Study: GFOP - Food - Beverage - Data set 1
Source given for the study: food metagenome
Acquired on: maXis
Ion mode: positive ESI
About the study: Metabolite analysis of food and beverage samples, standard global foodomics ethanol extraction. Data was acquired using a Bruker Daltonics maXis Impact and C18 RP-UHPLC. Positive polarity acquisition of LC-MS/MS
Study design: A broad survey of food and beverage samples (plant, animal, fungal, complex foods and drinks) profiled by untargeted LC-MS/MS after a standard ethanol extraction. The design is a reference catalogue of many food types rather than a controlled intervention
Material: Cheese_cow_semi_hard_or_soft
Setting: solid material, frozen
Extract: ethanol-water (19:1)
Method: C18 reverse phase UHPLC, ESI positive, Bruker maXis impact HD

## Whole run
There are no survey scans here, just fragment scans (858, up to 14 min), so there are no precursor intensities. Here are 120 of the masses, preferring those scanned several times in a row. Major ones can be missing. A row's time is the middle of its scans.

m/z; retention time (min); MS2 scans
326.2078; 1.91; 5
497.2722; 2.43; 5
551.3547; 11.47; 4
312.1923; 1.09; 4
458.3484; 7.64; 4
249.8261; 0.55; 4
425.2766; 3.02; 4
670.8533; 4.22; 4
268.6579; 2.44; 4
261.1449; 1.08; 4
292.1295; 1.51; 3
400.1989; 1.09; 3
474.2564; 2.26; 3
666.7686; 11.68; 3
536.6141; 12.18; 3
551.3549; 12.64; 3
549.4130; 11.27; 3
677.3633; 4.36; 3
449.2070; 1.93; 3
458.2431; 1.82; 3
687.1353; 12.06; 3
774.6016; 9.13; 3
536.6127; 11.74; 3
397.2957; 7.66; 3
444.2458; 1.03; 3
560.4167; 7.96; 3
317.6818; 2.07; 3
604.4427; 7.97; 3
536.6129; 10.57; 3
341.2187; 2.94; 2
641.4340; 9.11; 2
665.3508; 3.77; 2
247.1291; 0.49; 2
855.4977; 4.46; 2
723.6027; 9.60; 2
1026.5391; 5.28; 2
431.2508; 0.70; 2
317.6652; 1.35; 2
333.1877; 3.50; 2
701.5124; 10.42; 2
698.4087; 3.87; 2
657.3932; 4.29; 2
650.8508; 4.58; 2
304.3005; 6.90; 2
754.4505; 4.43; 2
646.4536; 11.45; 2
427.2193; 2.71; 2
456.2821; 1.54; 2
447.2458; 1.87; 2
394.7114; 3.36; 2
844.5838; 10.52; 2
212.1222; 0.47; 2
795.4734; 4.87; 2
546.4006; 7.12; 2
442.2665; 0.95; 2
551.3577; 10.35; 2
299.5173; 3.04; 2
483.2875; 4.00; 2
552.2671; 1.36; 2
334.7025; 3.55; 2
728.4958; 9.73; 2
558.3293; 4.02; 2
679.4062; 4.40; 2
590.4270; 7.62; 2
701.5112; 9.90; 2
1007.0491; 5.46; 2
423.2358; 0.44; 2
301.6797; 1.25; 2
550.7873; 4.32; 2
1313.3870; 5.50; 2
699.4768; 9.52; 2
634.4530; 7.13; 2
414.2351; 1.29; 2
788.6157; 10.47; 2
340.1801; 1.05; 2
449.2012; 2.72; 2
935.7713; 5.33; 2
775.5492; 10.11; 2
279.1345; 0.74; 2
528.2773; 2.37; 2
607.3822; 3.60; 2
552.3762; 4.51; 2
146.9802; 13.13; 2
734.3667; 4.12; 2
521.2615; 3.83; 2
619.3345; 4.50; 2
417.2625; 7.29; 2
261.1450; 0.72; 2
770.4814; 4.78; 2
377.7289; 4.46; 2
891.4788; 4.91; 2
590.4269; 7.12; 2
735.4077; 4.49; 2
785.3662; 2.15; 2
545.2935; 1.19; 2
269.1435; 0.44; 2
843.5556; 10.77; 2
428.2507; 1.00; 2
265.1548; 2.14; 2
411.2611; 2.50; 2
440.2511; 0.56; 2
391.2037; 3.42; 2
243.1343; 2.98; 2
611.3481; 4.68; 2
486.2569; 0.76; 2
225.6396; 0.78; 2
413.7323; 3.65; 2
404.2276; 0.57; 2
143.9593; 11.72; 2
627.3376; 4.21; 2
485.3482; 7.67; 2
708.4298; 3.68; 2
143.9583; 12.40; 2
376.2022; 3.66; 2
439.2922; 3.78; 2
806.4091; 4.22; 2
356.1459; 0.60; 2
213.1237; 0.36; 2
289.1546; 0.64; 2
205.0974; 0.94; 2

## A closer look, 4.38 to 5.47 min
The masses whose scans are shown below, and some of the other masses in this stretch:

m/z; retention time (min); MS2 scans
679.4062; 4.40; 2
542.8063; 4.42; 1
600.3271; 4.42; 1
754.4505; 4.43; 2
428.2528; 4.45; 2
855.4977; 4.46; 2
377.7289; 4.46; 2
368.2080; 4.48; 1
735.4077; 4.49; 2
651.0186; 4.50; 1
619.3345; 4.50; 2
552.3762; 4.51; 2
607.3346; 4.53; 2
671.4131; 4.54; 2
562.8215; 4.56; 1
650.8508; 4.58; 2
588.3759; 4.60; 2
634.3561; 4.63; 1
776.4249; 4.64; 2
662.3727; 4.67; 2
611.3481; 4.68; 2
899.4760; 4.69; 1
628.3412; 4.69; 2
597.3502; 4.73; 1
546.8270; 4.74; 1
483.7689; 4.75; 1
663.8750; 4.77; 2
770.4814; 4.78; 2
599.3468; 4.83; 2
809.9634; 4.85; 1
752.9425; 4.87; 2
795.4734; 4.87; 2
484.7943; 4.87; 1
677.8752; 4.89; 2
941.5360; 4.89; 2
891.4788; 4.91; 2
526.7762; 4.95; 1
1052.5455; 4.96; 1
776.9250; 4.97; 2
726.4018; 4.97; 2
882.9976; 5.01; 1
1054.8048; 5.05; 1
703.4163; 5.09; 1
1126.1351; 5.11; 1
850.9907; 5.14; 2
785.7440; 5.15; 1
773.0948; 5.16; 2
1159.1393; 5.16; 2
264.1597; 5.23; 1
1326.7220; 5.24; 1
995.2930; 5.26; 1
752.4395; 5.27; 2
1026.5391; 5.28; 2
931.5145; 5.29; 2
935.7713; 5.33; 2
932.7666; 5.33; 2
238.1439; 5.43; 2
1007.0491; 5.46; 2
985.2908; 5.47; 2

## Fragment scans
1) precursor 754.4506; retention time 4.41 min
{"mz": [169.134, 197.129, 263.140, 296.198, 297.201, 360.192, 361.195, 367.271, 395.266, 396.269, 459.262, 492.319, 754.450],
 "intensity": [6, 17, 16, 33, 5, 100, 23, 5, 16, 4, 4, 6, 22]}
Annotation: Best ion formula, uncertain: C39H60N7O8+. (p = 0.69).
Candidates for C39H59N7O8 [M+H]+, with the chance of each:
- CC(C)C(NC(=O)C1CCCN1)C(=O)NC(C(=O)NC(C(=O)N1CCCC1C(=O)N1CCCC1C(=O)NC(Cc1ccccc1)C(=O)O)C(C)C)C(C)C (in silico): 0.07
- CC(C)C(N)C(=O)N1CCCC1C(=O)NC(C(=O)NC(C(=O)N1CCCC1C(=O)N1CCCC1C(=O)NC(Cc1ccccc1)C(=O)O)C(C)C)C(C)C (in silico): 0.03
- none of these: 0.90
Assigned peaks:
- 754.450 = C39H60N7O8+ precursor
- 395.266 = C20H35N4O4+
- 367.271 = C19H35N4O3+
- 296.198 = C15H26N3O3+
- 263.140 = C14H19N2O3+
- 197.129 = C10H17N2O2+
- 169.134 = C9H17N2O+

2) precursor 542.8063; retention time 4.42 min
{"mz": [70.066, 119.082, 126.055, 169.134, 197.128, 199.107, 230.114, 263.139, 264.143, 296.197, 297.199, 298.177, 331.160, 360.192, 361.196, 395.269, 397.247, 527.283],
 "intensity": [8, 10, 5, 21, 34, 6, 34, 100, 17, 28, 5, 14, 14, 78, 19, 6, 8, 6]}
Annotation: Small ions: 169.134 C9H17N2O+, 119.082 C4H11N2O2+.

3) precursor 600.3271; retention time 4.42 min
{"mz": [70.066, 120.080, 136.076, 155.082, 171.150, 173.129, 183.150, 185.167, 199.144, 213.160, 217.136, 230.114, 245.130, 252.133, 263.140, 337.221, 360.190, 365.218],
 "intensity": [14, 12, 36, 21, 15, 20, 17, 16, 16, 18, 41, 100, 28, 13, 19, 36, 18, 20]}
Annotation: Small ions: 173.129 C8H17N2O2+, 171.150 C9H19N2O+.

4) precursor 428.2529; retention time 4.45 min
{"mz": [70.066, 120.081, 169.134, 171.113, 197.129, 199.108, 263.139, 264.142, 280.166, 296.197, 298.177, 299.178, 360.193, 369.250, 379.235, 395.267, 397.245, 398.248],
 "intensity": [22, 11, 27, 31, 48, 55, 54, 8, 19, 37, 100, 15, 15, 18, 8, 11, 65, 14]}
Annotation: Small ions: 171.113 C8H15N2O2+, 169.134 C9H17N2O+, 120.081 C8H10N+.

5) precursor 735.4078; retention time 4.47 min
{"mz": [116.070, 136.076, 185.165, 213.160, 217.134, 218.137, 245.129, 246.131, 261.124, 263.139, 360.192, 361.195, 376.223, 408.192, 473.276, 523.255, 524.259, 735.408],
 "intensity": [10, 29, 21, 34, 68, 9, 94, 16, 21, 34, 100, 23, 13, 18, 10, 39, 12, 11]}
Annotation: [M+H]+ of C39H54N6O8; a weak lead is CC(C)CC(N)C(=O)NC(C(=O)NC(Cc1ccc(O)cc1)C(=O)N1CCCC1C(=O)NC(Cc1ccccc1)C(=O)N1CCCC1C(=O)O)C(C)C or something close to it. (p = 0.52). Likely class: Polypeptides.
Candidates for C39H54N6O8 [M+H]+, with the chance of each:
- CC(C)CC(N)C(=O)NC(C(=O)NC(Cc1ccc(O)cc1)C(=O)N1CCCC1C(=O)NC(Cc1ccccc1)C(=O)N1CCCC1C(=O)O)C(C)C: 0.38
- CCC(C)C(NC(=O)C(N)C(C)C)C(=O)NC(Cc1ccc(O)cc1)C(=O)N1CCCC1C(=O)NC(Cc1ccccc1)C(=O)N1CCCC1C(=O)O (in silico): 0.03
- none of these: 0.59
Assigned peaks:
- 735.408 = C39H55N6O8+ precursor
- 523.255 = C28H35N4O6+
- 473.276 = C25H37N4O5+
- 408.192 = C23H26N3O4+
- 376.223 = C20H30N3O4+
- 360.192 = C19H26N3O4+
- 263.139 = C14H19N2O3+
- 261.124 = C14H17N2O3+
- 245.129 = C14H17N2O2+
- 217.134 = C13H17N2O+
- 213.160 = C11H21N2O2+
- 185.165 = C10H21N2O+
- 136.076 = C8H10NO+
- 116.070 = C5H10NO2+

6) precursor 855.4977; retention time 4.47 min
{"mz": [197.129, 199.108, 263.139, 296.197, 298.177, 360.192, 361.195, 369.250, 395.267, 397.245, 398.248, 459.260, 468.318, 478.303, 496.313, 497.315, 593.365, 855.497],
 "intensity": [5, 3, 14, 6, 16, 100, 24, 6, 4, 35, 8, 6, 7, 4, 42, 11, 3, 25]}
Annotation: [M+H]+ of C43H66N8O10; a weak lead is CC(C)C(NC(=O)C(NC(=O)C1CCCN1C(=O)C(N)C(C)O)C(C)C)C(=O)NC(C(=O)N1CCCC1C(=O)N1CCCC1C(=O)NC(Cc1ccccc1)C(=O)O)C(C)C or something close to it. (p = 0.60). Likely class: Polypeptides.
Assigned peaks:
- 855.497 = C43H67N8O10+ precursor
- 496.313 = C24H42N5O6+
- 478.303 = C24H40N5O5+
- 296.197 = C15H26N3O3+
- 263.139 = C14H19N2O3+
- 197.129 = C10H17N2O2+

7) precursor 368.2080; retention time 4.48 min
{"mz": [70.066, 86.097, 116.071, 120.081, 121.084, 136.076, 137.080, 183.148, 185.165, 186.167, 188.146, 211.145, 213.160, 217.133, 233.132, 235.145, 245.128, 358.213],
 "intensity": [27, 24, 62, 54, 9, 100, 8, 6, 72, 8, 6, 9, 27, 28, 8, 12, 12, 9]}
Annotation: Small ions: 136.076 C8H10NO+, 120.081 C8H10N+, 116.071 C5H10NO2+.

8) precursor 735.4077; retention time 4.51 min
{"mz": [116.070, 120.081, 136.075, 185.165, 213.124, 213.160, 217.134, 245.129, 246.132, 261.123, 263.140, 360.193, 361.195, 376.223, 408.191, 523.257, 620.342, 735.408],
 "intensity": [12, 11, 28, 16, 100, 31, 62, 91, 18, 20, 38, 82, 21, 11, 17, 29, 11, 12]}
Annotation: [M+H]+ of C39H54N6O8; a weak lead is CC(C)CC(N)C(=O)NC(C(=O)NC(Cc1ccc(O)cc1)C(=O)N1CCCC1C(=O)NC(Cc1ccccc1)C(=O)N1CCCC1C(=O)O)C(C)C or something close to it. (p = 0.52). Likely class: Polypeptides.
Candidates for C39H54N6O8 [M+H]+, with the chance of each:
- CC(C)CC(N)C(=O)NC(C(=O)NC(Cc1ccc(O)cc1)C(=O)N1CCCC1C(=O)NC(Cc1ccccc1)C(=O)N1CCCC1C(=O)O)C(C)C: 0.38
- CCC(C)C(NC(=O)C(N)C(C)C)C(=O)NC(Cc1ccc(O)cc1)C(=O)N1CCCC1C(=O)NC(Cc1ccccc1)C(=O)N1CCCC1C(=O)O (in silico): 0.03
- none of these: 0.59
Assigned peaks:
- 735.408 = C39H55N6O8+ precursor
- 408.191 = C23H26N3O4+
- 376.223 = C20H30N3O4+
- 360.193 = C19H26N3O4+
- 263.140 = C14H19N2O3+
- 261.123 = C14H17N2O3+
- 245.129 = C14H17N2O2+
- 217.134 = C13H17N2O+
- 213.160 = C11H21N2O2+
- 213.124 = C10H17N2O3+
- 185.165 = C10H21N2O+
- 136.075 = C8H10NO+
- 120.081 = C8H10N+
- 116.070 = C5H10NO2+

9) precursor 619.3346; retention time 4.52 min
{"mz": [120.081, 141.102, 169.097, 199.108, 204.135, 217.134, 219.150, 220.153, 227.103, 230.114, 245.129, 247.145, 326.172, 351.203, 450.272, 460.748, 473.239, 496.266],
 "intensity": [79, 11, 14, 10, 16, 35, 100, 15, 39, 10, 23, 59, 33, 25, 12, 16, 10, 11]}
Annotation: Small ions: 169.097 C8H13N2O2+, 141.102 C7H13N2O+, 120.081 C8H10N+. Ranked ion formulas (unconfirmed): C31H47N4O9+ 0.14.

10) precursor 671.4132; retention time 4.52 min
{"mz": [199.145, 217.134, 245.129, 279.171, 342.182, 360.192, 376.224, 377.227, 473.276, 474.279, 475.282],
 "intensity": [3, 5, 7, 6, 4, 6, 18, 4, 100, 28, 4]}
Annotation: [M+H]+ of C35H54N6O7; a weak lead is CC(C)CC(NC(=O)C(Cc1ccccc1)NC(=O)C1CCCN1C(=O)C1CCCN1C(=O)C(NC(=O)C(N)C(C)C)C(C)C)C(=O)O or something close to it. (p = 0.58). Likely class: Polypeptides.
Assigned peaks:
- 473.276 = C25H37N4O5+
- 376.224 = C20H30N3O4+
- 360.192 = C19H26N3O4+
- 279.171 = C15H23N2O3+
- 245.129 = C14H17N2O2+
- 217.134 = C13H17N2O+

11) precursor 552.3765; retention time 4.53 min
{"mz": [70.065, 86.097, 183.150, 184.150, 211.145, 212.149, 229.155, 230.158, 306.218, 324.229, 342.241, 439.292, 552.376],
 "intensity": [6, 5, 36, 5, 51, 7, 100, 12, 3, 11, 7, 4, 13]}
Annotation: C28H50N5O6+; most likely C28H49N5O6 as [M+H]+. No structure assigned. (p = 0.98). Likely class: Carboxylic acids and derivatives.
Candidates for C28H49N5O6 [M+H]+, with the chance of each:
- CC(C)CC(N)C(=O)N1CCCC1C(=O)NC(CC(C)C)C(=O)N1CCCC1C(=O)NC(CC(C)C)C(=O)O: 0.33
- CCC(C)C(N)C(=O)N1CCCC1C(=O)NC(C(=O)N1CCCC1C(=O)NC(C(=O)O)C(C)CC)C(C)CC (in silico): 0.10
- none of these: 0.57
Assigned peaks:
- 552.376 = C28H50N5O6+ precursor
- 229.155 = C11H21N2O3+
- 211.145 = C11H19N2O2+
- 183.150 = C10H19N2O+
- 86.097 = C5H12N+
- 70.065 = C4H8N+

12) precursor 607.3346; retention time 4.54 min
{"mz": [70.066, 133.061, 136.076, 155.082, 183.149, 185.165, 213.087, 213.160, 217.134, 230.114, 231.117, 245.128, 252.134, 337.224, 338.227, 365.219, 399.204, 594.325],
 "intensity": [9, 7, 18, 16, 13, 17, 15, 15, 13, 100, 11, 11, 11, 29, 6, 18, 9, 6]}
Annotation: Small ions: 155.082 C7H11N2O2+, 136.076 C8H10NO+. Ranked ion formulas (unconfirmed): C30H47N4O9+ 0.18.

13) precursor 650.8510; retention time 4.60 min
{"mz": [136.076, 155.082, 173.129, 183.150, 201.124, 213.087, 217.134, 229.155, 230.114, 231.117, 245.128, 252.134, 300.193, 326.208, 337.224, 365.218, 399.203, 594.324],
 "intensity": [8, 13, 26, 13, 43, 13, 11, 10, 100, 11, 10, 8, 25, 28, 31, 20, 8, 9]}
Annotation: Small ions: 173.129 C8H17N2O2+, 155.082 C7H11N2O2+, 136.076 C8H10NO+.

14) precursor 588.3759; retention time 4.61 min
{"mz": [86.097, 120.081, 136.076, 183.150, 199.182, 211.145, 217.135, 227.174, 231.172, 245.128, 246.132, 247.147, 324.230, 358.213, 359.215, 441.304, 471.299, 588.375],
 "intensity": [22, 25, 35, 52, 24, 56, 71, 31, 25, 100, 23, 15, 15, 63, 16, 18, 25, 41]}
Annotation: C31H50N5O6+; most likely C31H49N5O6 as [M+H]+. No structure assigned. (p = 0.96). Likely class: Polypeptides.
Candidates for C31H49N5O6 [M+H]+, with the chance of each:
- CCC(C)C(NC(=O)C(NC(=O)C1CCCN1C(=O)C(N)Cc1ccccc1)C(C)CC)C(=O)NC(C(=O)O)C(C)C: 0.15
- CCC(C)C(NC(=O)C1CCCN1C(=O)C(N)Cc1ccccc1)C(=O)NC(CC(C)C)C(=O)NC(C(=O)O)C(C)C: 0.04
- none of these: 0.81
Assigned peaks:
- 588.375 = C31H50N5O6+ precursor
- 358.213 = C20H28N3O3+
- 245.128 = C14H17N2O2+
- 136.076 = C8H10NO+
- 120.081 = C8H10N+
- 86.097 = C5H12N+

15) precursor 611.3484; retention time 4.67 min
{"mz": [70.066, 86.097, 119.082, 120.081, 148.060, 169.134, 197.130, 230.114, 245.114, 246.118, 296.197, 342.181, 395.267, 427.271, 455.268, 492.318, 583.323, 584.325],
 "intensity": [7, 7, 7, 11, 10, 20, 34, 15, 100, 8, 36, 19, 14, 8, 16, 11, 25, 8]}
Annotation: Small ions: 169.134 C9H17N2O+, 148.060 C5H10NO4+, 86.097 C5H12N+.

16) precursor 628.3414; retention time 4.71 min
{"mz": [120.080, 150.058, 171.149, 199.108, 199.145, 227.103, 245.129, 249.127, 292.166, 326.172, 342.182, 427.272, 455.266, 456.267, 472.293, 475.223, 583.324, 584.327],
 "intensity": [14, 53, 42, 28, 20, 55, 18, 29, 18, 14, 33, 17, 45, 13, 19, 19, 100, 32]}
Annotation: Small ions: 171.149 C9H19N2O+, 120.080 C8H10N+.

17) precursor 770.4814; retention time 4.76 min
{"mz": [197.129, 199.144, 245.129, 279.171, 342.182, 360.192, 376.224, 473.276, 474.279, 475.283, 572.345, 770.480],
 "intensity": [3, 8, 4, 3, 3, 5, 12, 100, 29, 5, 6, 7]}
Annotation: C40H64N7O8+; most likely C40H63N7O8 as [M+H]+. No structure assigned. (p = 0.96). Likely class: Polypeptides.
Candidates for C40H63N7O8 [M+H]+, with the chance of each:
- CC(C)CC(NC(=O)C(Cc1ccccc1)NC(=O)C1CCCN1C(=O)C1CCCN1C(=O)C(NC(=O)C(NC(=O)C(N)C(C)C)C(C)C)C(C)C)C(=O)O (in silico): 0.15
- none of these: 0.85
Assigned peaks:
- 770.480 = C40H64N7O8+ precursor
- 572.345 = C30H46N5O6+
- 473.276 = C25H37N4O5+
- 245.129 = C14H17N2O2+
- 199.144 = C10H19N2O2+

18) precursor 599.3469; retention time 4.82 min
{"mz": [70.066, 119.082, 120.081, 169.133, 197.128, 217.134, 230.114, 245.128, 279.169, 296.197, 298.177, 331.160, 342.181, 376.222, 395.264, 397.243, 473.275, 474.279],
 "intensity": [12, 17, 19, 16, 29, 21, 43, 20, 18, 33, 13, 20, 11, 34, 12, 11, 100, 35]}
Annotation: Small ions: 120.081 C8H10N+, 119.082 C4H11N2O2+.

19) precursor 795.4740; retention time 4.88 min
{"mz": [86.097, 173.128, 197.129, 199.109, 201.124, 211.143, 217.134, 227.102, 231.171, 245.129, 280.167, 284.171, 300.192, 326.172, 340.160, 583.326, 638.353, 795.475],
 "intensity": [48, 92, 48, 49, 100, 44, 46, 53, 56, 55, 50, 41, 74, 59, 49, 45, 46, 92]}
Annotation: Small ions: 173.128 C8H17N2O2+, 86.097 C5H12N+.

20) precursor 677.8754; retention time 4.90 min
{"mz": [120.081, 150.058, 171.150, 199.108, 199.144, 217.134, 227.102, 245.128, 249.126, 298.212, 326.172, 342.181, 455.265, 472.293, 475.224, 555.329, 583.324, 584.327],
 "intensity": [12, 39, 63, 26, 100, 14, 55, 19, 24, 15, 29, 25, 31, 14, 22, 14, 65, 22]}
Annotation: Small ions: 171.150 C9H19N2O+, 120.081 C8H10N+.

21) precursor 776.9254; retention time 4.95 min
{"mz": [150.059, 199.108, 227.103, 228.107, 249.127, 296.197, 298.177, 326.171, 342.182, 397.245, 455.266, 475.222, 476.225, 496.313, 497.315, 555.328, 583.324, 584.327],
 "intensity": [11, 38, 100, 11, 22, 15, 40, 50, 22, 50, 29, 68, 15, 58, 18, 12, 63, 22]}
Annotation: No annotation.

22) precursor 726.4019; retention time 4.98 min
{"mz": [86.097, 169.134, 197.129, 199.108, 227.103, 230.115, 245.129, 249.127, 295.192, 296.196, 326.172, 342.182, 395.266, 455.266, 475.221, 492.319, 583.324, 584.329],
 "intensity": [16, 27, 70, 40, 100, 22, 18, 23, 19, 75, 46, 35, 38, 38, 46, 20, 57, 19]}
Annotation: Small ions: 86.097 C5H12N+.

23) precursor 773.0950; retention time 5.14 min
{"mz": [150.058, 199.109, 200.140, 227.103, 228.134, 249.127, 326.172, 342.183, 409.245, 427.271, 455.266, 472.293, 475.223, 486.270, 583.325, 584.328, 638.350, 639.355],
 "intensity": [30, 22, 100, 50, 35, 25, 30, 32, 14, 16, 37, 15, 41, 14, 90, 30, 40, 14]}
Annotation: No annotation.

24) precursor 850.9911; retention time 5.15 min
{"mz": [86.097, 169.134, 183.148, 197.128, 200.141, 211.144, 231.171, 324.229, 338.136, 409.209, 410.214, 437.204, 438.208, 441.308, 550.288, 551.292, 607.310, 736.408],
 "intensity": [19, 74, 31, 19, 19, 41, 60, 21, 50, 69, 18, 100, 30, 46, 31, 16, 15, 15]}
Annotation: Small ions: 169.134 C9H17N2O+.

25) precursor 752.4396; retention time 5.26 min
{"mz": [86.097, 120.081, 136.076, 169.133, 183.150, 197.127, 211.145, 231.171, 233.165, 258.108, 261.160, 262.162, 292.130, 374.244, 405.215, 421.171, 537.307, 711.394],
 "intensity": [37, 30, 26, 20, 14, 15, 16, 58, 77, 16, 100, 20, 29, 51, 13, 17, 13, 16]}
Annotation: Small ions: 169.133 C9H17N2O+, 136.076 C8H10NO+, 120.081 C8H10N+, 86.097 C5H12N+.

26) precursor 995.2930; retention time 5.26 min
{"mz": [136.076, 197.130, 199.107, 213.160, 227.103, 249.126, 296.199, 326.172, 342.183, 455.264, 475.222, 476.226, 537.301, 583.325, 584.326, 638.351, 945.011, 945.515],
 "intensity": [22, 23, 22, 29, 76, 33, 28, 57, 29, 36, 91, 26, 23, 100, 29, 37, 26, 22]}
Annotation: Small ions: 136.076 C8H10NO+.

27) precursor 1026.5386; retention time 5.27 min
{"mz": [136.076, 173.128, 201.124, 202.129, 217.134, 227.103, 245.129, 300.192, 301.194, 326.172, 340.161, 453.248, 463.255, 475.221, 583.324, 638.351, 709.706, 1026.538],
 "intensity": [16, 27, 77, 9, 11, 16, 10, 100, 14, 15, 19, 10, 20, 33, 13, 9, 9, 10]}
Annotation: Small ions: 173.128 C8H17N2O2+.

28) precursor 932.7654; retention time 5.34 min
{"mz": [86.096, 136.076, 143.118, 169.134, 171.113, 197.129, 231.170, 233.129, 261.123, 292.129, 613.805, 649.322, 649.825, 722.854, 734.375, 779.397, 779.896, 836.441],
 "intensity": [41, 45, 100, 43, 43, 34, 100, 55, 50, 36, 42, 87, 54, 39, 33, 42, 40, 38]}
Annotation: Small ions: 171.113 C8H15N2O2+, 169.134 C9H17N2O+, 143.118 C7H15N2O+, 136.076 C8H10NO+, 86.096 C5H12N+.

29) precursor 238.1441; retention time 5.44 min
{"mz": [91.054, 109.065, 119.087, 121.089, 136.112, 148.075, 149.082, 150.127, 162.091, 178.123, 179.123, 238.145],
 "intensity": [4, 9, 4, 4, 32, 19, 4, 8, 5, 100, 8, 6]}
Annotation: C13H20NO3+; most likely C13H19NO3 as [M+H]+. No structure assigned. (p = 0.85).
Assigned peaks:
- 238.145 = C13H20NO3+ precursor
- 178.123 = C11H16NO+ (C2H4O2 lost)
- 162.091 = C10H12NO+ (C3H8O2 lost)
- 150.127 = C10H16N+ (C3H4O3 lost)
- 148.075 = C9H10NO+ (C4H10O2 lost)
- 136.112 = C9H14N+
- 109.065 = C7H9O+
- 91.054 = C7H7+

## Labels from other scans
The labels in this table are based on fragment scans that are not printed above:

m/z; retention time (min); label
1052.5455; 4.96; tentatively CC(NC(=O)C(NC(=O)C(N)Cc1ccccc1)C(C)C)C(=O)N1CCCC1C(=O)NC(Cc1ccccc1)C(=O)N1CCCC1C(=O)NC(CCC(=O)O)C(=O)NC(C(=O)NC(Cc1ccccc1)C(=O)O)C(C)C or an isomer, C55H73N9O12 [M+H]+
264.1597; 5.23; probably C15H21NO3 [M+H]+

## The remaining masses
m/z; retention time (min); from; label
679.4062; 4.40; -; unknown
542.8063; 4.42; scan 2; unknown
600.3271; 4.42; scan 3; unknown
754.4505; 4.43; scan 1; tentatively C39H60N7O8+
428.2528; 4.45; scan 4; unknown
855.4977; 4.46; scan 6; tentatively CC(C)C(NC(=O)C(NC(=O)C1CCCN1C(=O)C(N)C(C)O)C(C)C)C(=O)NC(C(=O)N1CCCC1C(=O)N1CCCC1C(=O)NC(Cc1ccccc1)C(=O)O)C(C)C or an isomer, C43H66N8O10 [M+H]+
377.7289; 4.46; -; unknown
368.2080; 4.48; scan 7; unknown
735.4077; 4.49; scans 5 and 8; tentatively CC(C)CC(N)C(=O)NC(C(=O)NC(Cc1ccc(O)cc1)C(=O)N1CCCC1C(=O)NC(Cc1ccccc1)C(=O)N1CCCC1C(=O)O)C(C)C or an isomer, C39H54N6O8 [M+H]+
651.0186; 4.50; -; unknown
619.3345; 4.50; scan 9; unknown
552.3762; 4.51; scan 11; probably C28H49N5O6 [M+H]+
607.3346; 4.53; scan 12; unknown
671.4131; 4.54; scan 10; tentatively CC(C)CC(NC(=O)C(Cc1ccccc1)NC(=O)C1CCCN1C(=O)C1CCCN1C(=O)C(NC(=O)C(N)C(C)C)C(C)C)C(=O)O or an isomer, C35H54N6O7 [M+H]+
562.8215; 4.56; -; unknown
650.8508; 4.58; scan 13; unknown
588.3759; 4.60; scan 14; probably C31H49N5O6 [M+H]+
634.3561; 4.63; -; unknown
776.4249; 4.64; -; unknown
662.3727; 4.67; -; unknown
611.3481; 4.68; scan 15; unknown
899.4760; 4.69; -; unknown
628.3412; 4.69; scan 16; unknown
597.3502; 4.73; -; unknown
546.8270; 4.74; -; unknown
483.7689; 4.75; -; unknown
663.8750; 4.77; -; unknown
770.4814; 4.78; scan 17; probably C40H63N7O8 [M+H]+
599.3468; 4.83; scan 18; unknown
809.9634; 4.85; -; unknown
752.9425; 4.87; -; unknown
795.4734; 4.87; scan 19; unknown
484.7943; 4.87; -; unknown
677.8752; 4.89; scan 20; unknown
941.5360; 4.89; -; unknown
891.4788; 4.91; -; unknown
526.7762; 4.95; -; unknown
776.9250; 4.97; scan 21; unknown
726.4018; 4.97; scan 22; unknown
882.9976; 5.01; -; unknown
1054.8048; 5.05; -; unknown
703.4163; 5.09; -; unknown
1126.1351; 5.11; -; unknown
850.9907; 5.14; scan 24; unknown
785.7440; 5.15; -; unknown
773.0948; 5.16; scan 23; unknown
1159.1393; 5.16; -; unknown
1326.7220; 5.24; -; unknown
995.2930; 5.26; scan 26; unknown
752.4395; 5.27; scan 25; unknown
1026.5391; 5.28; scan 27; unknown
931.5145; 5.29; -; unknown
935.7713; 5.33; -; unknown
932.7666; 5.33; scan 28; unknown
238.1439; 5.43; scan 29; probably C13H19NO3 [M+H]+
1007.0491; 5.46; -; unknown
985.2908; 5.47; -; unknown